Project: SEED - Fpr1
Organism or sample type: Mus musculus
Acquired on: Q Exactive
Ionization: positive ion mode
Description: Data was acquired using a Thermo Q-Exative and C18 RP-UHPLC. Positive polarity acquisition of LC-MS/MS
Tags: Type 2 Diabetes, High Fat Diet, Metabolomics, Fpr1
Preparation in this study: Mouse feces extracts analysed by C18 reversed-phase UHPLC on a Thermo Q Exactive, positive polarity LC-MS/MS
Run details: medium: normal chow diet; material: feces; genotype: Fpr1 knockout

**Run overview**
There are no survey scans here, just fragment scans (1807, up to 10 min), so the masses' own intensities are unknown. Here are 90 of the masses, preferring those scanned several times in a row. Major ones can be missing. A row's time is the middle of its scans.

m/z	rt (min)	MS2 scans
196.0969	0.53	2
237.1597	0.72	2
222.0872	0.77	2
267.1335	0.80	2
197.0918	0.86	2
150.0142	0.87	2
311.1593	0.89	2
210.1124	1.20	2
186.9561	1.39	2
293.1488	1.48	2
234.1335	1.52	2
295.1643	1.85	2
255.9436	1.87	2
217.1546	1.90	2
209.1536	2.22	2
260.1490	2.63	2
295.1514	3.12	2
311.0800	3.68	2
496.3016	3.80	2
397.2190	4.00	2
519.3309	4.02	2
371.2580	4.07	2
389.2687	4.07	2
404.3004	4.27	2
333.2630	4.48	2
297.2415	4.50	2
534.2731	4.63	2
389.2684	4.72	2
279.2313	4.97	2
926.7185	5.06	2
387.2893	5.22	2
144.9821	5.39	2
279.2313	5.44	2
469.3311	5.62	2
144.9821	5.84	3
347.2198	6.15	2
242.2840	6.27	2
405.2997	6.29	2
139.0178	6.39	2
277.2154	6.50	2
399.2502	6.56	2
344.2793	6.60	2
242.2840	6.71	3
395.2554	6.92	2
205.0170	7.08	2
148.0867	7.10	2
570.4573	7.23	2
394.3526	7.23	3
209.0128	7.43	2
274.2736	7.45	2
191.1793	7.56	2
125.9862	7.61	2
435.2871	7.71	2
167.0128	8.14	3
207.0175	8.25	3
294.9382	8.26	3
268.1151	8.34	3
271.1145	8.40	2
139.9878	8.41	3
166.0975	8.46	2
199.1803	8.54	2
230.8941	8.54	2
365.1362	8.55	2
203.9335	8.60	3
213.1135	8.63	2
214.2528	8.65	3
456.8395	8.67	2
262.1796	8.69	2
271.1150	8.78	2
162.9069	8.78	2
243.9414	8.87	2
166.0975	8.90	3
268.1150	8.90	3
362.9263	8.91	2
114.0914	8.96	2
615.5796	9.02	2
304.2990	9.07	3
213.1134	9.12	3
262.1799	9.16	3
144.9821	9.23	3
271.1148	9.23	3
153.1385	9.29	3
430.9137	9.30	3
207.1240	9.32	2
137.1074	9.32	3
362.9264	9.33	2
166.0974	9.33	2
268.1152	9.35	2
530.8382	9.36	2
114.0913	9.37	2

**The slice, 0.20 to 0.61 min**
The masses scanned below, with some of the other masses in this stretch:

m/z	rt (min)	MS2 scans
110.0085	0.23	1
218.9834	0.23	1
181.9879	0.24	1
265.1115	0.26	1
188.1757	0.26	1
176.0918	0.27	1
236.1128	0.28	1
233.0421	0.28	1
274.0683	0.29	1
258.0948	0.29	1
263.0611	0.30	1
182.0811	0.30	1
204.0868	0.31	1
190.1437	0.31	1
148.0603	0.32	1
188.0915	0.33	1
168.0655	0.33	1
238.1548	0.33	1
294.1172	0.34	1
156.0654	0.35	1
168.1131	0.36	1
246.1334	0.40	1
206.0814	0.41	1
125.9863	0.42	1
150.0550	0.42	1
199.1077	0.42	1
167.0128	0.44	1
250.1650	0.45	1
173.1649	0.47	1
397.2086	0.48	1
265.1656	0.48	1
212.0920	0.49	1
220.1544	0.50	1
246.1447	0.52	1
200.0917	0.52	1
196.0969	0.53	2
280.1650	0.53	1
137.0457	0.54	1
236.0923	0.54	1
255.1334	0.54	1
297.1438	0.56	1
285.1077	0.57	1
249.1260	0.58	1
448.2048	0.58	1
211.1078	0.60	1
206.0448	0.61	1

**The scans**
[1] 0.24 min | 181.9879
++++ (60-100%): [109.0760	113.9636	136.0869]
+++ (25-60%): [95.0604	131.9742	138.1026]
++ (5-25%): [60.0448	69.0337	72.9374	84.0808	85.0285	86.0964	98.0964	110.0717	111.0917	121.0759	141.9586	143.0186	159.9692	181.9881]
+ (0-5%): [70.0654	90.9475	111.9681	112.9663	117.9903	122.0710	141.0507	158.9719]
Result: No annotation.

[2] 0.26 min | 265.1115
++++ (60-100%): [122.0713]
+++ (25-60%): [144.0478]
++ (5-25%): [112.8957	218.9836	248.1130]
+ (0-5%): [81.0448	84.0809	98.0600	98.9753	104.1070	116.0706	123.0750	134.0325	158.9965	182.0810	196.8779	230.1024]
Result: The ion is C12H17N4OS+.
Peak formulas, by exact mass: 122.0713 = C6H8N3+; 144.0478 = C6H10NOS+

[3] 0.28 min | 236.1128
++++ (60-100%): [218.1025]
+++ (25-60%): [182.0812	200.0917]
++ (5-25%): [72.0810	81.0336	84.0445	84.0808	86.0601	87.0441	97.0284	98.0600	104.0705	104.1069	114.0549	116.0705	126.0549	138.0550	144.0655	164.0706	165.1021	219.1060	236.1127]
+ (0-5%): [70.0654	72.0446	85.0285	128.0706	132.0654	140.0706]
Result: Ion C9H18NO6+, likely [M+H]+ of C9H17NO6; structure open. Likely class: Carboxylic acids and derivatives.
Peak formulas, by exact mass: 72.0446 = C3H6NO+; 72.0810 = C4H10N+; 81.0336 = C5H5O+; 84.0445 = C4H6NO+; 84.0808 = C5H10N+; 86.0601 = C4H8NO+; 87.0441 = C4H7O2+; 97.0284 = C5H5O2+; 98.0600 = C5H8NO+; 104.0705 = C4H10NO2+; 104.1069 = C5H14NO+; 114.0549 = C5H8NO2+; 116.0705 = C5H10NO2+; 126.0549 = C6H8NO2+; 128.0706 = C6H10NO2+; 132.0654 = C5H10NO3+; 138.0550 = C7H8NO2+; 144.0655 = C6H10NO3+; 164.0706 = C9H10NO2+; 182.0812 = C9H12NO3+; 200.0917 = C9H14NO4+; 218.1025 = C9H16NO5+; 236.1127 = C9H18NO6+ precursor

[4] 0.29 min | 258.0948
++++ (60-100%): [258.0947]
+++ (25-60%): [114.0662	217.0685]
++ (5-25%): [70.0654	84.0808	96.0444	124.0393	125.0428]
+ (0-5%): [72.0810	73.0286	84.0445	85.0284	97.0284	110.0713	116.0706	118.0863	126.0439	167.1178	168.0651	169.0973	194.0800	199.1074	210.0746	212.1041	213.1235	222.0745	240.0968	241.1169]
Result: Elutes with scan 3, and together they fit one molecule, C9H17NO6, as [M+H]+ there and [M+Na]+ here. That would make the ion C9H17NNaO6+.
Peak formulas, by exact mass: 70.0654 = C4H8N+; 72.0810 = C4H10N+; 73.0286 = C3H5O2+; 84.0445 = C4H6NO+; 84.0808 = C5H10N+; 85.0284 = C4H5O2+; 96.0444 = C5H6NO+; 97.0284 = C5H5O2+; 118.0863 = C5H12NO2+; 124.0393 = C6H6NO2+; 168.0651 = C8H10NO3+; 210.0746 = C8H13NNaO4+; 217.0685 = C7H14NaO6+; 258.0947 = C9H17NNaO6+ precursor

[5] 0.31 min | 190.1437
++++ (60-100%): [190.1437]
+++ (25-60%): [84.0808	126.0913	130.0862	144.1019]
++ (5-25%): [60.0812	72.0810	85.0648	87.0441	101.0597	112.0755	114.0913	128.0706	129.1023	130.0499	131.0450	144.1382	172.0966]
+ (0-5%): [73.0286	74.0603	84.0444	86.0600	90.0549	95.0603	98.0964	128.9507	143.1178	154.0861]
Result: The ion is C9H20NO3+.
Peak formulas, by exact mass: 60.0812 = C3H10N+; 72.0810 = C4H10N+; 73.0286 = C3H5O2+; 74.0603 = C3H8NO+; 84.0444 = C4H6NO+; 84.0808 = C5H10N+; 85.0648 = C5H9O+; 86.0600 = C4H8NO+; 87.0441 = C4H7O2+; 90.0549 = C3H8NO2+; 98.0964 = C6H12N+; 101.0597 = C5H9O2+; 112.0755 = C6H10NO+; 114.0913 = C6H12NO+; 126.0913 = C7H12NO+; 128.0706 = C6H10NO2+; 130.0862 = C6H12NO2+; 144.1019 = C7H14NO2+; 144.1382 = C8H18NO+; 190.1437 = C9H20NO3+ precursor

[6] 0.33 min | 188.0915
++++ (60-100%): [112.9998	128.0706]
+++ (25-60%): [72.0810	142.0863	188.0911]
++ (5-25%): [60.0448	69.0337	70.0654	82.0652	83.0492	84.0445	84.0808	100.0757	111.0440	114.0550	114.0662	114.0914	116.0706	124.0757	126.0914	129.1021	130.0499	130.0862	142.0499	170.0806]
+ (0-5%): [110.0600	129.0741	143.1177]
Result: Ion C8H14NO4+, likely [M+H]+ of C8H13NO4; structure open.
Peak formulas, by exact mass: 60.0448 = C2H6NO+; 69.0337 = C4H5O+; 70.0654 = C4H8N+; 72.0810 = C4H10N+; 82.0652 = C5H8N+; 83.0492 = C5H7O+; 84.0445 = C4H6NO+; 84.0808 = C5H10N+; 100.0757 = C5H10NO+; 110.0600 = C6H8NO+; 111.0440 = C6H7O2+; 114.0550 = C5H8NO2+; 114.0914 = C6H12NO+; 116.0706 = C5H10NO2+; 124.0757 = C7H10NO+; 126.0914 = C7H12NO+; 128.0706 = C6H10NO2+; 130.0499 = C5H8NO3+; 130.0862 = C6H12NO2+; 142.0499 = C6H8NO3+; 142.0863 = C7H12NO2+; 170.0806 = C8H12NO3+; 188.0911 = C8H14NO4+ precursor

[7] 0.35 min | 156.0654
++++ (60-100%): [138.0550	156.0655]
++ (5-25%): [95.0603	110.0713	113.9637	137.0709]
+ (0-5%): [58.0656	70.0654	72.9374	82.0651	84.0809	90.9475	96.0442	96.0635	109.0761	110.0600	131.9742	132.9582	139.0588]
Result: The ion is C7H10NO3+.
Peak formulas, by exact mass: 58.0656 = C3H8N+; 110.0600 = C6H8NO+; 138.0550 = C7H8NO2+; 156.0655 = C7H10NO3+ precursor

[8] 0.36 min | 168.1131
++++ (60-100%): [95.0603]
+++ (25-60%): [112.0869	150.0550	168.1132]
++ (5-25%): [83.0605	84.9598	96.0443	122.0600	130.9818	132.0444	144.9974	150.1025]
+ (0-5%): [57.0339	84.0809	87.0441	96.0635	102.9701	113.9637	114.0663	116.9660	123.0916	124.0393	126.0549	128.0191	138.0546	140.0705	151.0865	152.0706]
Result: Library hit: O=C(CC)NCCc1c[nH]cn1; C8H13N3O; [M+H]+.
Peak formulas, by exact mass: 57.0339 = C3H5O+; 83.0605 = C4H7N2+ from *Cc1c[nH]cn1; 84.0809 = C5H10N+; 95.0603 = C5H7N2+ from *CCc1c[nH]cn1; 96.0443 = C5H6NO+; 112.0869 = C5H10N3+ from *NCCc1c[nH]cn1; 122.0600 = C7H8NO+; 123.0916 = C7H11N2+; 150.1025 = C8H12N3+; 151.0865 = C8H11N2O+; 168.1132 = C8H14N3O+ precursor

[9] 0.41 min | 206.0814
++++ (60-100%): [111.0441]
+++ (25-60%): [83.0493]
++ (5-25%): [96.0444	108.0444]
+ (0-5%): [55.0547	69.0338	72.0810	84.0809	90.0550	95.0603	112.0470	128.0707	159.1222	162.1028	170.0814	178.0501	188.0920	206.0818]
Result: The ion is C11H12NO3+.
Peak formulas, by exact mass: 55.0547 = C4H7+; 83.0493 = C5H7O+; 90.0550 = C3H8NO2+; 96.0444 = C5H6NO+; 108.0444 = C6H6NO+; 111.0441 = C6H7O2+; 206.0818 = C11H12NO3+ precursor

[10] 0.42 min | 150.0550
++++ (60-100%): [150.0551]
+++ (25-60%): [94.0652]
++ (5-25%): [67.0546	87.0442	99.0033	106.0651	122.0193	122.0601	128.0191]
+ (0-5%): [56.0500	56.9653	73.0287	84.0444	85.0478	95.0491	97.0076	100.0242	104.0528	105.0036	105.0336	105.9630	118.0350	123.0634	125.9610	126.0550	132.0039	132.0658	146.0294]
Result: The ion is C8H8NO2+.
Candidates for C8H9NO3 [M+H-H2O]+, with the chance of each: 0.42 Pyridoxal, Cc1ncc(CO)c(C=O)c1O; 0.58 other
Peak formulas, by exact mass: 67.0546 = C5H7+; 73.0287 = C3H5O2+; 84.0444 = C4H6NO+; 94.0652 = C6H8N+; 95.0491 = C6H7O+; 105.0336 = C7H5O+; 106.0651 = C7H8N+; 122.0601 = C7H8NO+; 150.0551 = C8H8NO2+ precursor

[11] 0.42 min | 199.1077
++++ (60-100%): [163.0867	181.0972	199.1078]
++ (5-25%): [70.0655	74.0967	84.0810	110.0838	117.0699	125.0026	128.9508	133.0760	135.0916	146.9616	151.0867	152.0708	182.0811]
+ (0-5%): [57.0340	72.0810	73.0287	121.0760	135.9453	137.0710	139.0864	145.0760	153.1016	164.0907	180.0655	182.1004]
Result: Ion C9H15N2O3+, likely [M+H]+ of C9H14N2O3; structure open.
Candidates for C9H14N2O3 [M+H]+, with the chance of each: 0.29 2-Methyl-3-(2',3',4'-trihydroxybutyl)pyrazine, Cc1nccnc1CC(O)C(O)CO; 0.04 OCCc1cnc(CCO)c(CO)n1 (in silico); 0.67 other
Peak formulas, by exact mass: 70.0655 = C4H8N+; 72.0810 = C4H10N+; 73.0287 = C3H5O2+; 74.0967 = C4H12N+; 84.0810 = C5H10N+; 121.0760 = C7H9N2+; 133.0760 = C8H9N2+; 135.0916 = C8H11N2+; 137.0710 = C7H9N2O+; 139.0864 = C7H11N2O+; 145.0760 = C9H9N2+; 151.0867 = C8H11N2O+; 152.0708 = C8H10NO2+; 163.0867 = C9H11N2O+; 181.0972 = C9H13N2O2+; 182.0811 = C9H12NO3+; 199.1078 = C9H15N2O3+ precursor

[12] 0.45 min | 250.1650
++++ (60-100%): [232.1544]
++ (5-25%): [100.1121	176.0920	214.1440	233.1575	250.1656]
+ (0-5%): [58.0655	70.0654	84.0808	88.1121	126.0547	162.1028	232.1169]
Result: Ion C11H24NO5+, likely [M+H]+ of C11H23NO5; structure open. Likely class: Organooxygen compounds.
Candidates for C11H23NO5 [M+H]+, with the chance of each: 0.09 3,4,5,6-tetrahydroxy-2-(pentylamino)hexanal, CCCCCNC(C=O)C(O)C(O)C(O)CO; 0.04 CC(C)CCNCC1OC(O)(CO)C(O)C1O; 0.03 CC(C)CCNC(C=O)C(O)C(O)C(O)CO (in silico); 0.84 other
Peak formulas, by exact mass: 84.0808 = C5H10N+; 100.1121 = C6H14N+; 176.0920 = C7H14NO4+; 214.1440 = C11H20NO3+; 232.1544 = C11H22NO4+; 250.1656 = C11H24NO5+ precursor

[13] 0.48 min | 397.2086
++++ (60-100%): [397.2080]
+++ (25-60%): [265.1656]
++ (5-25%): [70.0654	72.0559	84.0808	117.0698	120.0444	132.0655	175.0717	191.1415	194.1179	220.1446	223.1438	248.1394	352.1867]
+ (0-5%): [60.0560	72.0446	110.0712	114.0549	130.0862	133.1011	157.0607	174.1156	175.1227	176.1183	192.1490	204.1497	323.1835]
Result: Tentative composition C18H29N4O6+.
Peak formulas, by exact mass: 70.0654 = C4H8N+; 72.0446 = C3H6NO+; 84.0808 = C5H10N+; 110.0712 = C5H8N3+; 114.0549 = C5H8NO2+; 117.0698 = C9H9+; 120.0444 = C7H6NO+; 130.0862 = C6H12NO2+; 132.0655 = C5H10NO3+; 133.1011 = C10H13+; 157.0607 = C6H9N2O3+; 174.1156 = C11H14N2+•; 175.0717 = C6H11N2O4+; 175.1227 = C11H15N2+; 176.1183 = C10H14N3+; 191.1415 = C11H17N3+•; 192.1490 = C11H18N3+; 194.1179 = C11H16NO2+; 204.1497 = C12H18N3+; 220.1446 = C12H18N3O+; 223.1438 = C12H19N2O2+; 248.1394 = C13H18N3O2+; 265.1656 = C13H21N4O2+; 323.1835 = C16H25N3O4+•; 352.1867 = C17H26N3O5+; 397.2080 = C18H29N4O6+ precursor

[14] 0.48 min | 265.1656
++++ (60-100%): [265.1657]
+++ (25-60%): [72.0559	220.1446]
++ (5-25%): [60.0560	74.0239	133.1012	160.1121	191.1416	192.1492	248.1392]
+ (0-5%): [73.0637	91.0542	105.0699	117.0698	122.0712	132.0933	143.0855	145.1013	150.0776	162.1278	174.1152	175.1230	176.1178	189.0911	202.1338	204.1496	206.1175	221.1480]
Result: The ion is C13H21N4O2+.
Peak formulas, by exact mass: 74.0239 = C2H4NO2+; 91.0542 = C7H7+; 105.0699 = C8H9+; 117.0698 = C9H9+; 122.0712 = C6H8N3+; 133.1012 = C10H13+; 143.0855 = C11H11+; 145.1013 = C11H13+; 160.1121 = C11H14N+; 162.1278 = C11H16N+; 175.1230 = C11H15N2+; 176.1178 = C10H14N3+; 191.1416 = C11H17N3+•; 192.1492 = C11H18N3+; 202.1338 = C12H16N3+; 204.1496 = C12H18N3+; 206.1175 = C12H16NO2+; 220.1446 = C12H18N3O+; 248.1392 = C13H18N3O2+; 265.1657 = C13H21N4O2+ precursor

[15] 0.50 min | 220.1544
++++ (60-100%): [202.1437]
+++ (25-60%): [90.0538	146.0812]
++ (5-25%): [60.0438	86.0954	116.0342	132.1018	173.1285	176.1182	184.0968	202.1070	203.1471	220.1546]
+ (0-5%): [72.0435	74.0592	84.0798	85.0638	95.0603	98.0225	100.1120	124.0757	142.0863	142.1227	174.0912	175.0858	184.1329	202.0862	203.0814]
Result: Ion C10H22NO4+, likely [M+H]+ of C10H21NO4; structure open. A better scan would help confirm this.
Candidates for C10H21NO4 [M+H]+, with the chance of each: 0.10 Miglustat, CCCCN1CC(O)C(O)C(O)C1CO; 0.90 other
Peak formulas, by exact mass: 60.0438 = C2H6NO+; 72.0435 = C3H6NO+; 116.0342 = C4H6NO3+; 132.1018 = C6H14NO2+; 146.0812 = C6H12NO3+; 184.1329 = C10H18NO2+; 202.1437 = C10H20NO3+; 220.1546 = C10H22NO4+ precursor

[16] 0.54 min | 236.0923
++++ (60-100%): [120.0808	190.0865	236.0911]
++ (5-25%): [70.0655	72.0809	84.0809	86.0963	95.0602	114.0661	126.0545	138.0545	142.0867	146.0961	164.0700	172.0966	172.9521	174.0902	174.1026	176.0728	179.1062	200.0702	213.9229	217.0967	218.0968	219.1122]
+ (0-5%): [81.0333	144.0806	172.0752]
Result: Tentative composition C12H14NO4+.
Peak formulas, by exact mass: 70.0655 = C4H8N+; 72.0809 = C4H10N+; 81.0333 = C5H5O+; 84.0809 = C5H10N+; 120.0808 = C8H10N+; 126.0545 = C6H8NO2+; 138.0545 = C7H8NO2+; 144.0806 = C10H10N+; 146.0961 = C10H12N+; 164.0700 = C9H10NO2+; 172.0752 = C11H10NO+; 190.0865 = C11H12NO2+; 200.0702 = C12H10NO2+; 236.0911 = C12H14NO4+ precursor

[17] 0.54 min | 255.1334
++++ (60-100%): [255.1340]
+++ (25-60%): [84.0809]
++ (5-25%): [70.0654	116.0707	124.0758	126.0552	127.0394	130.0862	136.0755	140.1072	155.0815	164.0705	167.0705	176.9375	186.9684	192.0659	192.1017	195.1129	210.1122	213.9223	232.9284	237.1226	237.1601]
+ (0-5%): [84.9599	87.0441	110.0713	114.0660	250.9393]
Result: Tentative composition C12H19N2O4+. Likely class: Carboxylic acids and derivatives.
Peak formulas, by exact mass: 70.0654 = C4H8N+; 84.0809 = C5H10N+; 87.0441 = C4H7O2+; 116.0707 = C5H10NO2+; 124.0758 = C7H10NO+; 126.0552 = C6H8NO2+; 127.0394 = C6H7O3+; 130.0862 = C6H12NO2+; 136.0755 = C8H10NO+; 140.1072 = C8H14NO+; 155.0815 = C7H11N2O2+; 164.0705 = C9H10NO2+; 167.0705 = C9H11O3+; 192.0659 = C10H10NO3+; 192.1017 = C11H14NO2+; 195.1129 = C10H15N2O2+; 210.1122 = C11H16NO3+; 237.1226 = C12H17N2O3+; 255.1340 = C12H19N2O4+ precursor

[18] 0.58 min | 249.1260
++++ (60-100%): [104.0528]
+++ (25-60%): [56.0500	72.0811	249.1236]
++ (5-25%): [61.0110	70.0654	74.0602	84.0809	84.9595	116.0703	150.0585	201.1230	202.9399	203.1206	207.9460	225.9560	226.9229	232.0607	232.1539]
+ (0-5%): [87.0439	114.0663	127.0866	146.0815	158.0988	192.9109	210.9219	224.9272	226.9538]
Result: Formula C10H20N2O3S, ion [M+H]+. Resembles met-val (CSCCC(N)C(=O)NC(C(=O)O)C(C)C) but not peak for peak; possibly an isomer. (Organic acids and derivatives / Carboxylic acids and derivatives).
Peak formulas, by exact mass: 56.0500 = C3H6N+; 61.0110 = C2H5S+; 70.0654 = C4H8N+; 72.0811 = C4H10N+; 74.0602 = C3H8NO+; 84.0809 = C5H10N+; 104.0528 = C4H10NS+; 116.0703 = C5H10NO2+; 127.0866 = C6H11N2O+; 201.1230 = C9H17N2O3+; 203.1206 = C9H19N2OS+

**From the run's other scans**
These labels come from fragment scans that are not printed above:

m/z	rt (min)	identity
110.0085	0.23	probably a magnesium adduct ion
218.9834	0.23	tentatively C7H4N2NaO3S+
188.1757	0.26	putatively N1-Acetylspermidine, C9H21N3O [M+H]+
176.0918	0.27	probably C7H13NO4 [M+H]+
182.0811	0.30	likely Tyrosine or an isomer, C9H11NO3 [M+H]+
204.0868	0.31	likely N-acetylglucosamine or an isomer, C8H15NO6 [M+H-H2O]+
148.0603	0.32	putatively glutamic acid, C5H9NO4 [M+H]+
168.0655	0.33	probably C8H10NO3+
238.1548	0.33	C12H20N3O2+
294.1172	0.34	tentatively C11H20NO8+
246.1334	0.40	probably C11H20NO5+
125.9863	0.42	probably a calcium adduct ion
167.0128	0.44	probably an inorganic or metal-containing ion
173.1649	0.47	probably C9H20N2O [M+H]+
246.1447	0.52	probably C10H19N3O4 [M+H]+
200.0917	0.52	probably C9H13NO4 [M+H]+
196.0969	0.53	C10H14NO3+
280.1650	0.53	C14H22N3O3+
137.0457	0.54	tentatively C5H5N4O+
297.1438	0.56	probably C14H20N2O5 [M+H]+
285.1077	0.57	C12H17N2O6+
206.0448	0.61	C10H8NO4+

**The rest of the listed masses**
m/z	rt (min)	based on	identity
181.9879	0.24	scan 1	unknown
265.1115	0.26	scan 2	C12H17N4OS+
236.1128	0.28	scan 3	probably C9H17NO6 [M+H]+
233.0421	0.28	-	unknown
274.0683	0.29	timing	probably [M+K]+ of the molecule that gives 236.1128 (C9H17NO6)
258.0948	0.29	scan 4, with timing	probably [M+Na]+ of the molecule that gives 236.1128 (C9H17NO6)
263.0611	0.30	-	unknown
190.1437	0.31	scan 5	C9H20NO3+
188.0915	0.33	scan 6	probably C8H13NO4 [M+H]+
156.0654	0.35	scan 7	C7H10NO3+
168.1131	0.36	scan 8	putatively CCC(=O)NCCc1c[nH]cn1, C8H13N3O [M+H]+
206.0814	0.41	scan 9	C11H12NO3+
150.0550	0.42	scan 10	C8H8NO2+
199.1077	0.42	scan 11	probably C9H14N2O3 [M+H]+
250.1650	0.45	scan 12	probably C11H23NO5 [M+H]+
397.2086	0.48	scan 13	tentatively C18H29N4O6+
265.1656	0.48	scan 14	C13H21N4O2+
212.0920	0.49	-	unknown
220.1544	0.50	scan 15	probably C10H21NO4 [M+H]+
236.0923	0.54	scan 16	tentatively C12H14NO4+
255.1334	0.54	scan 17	tentatively C12H19N2O4+
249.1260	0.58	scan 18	tentatively met-val or an isomer, C10H20N2O3S [M+H]+
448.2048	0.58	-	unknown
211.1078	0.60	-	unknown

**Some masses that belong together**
- At 0.28 min, 3 masses probably come from one molecule, C9H17NO6: 236.1128 [M+H]+, 258.0948 [M+Na]+ and 274.0683 [M+K]+.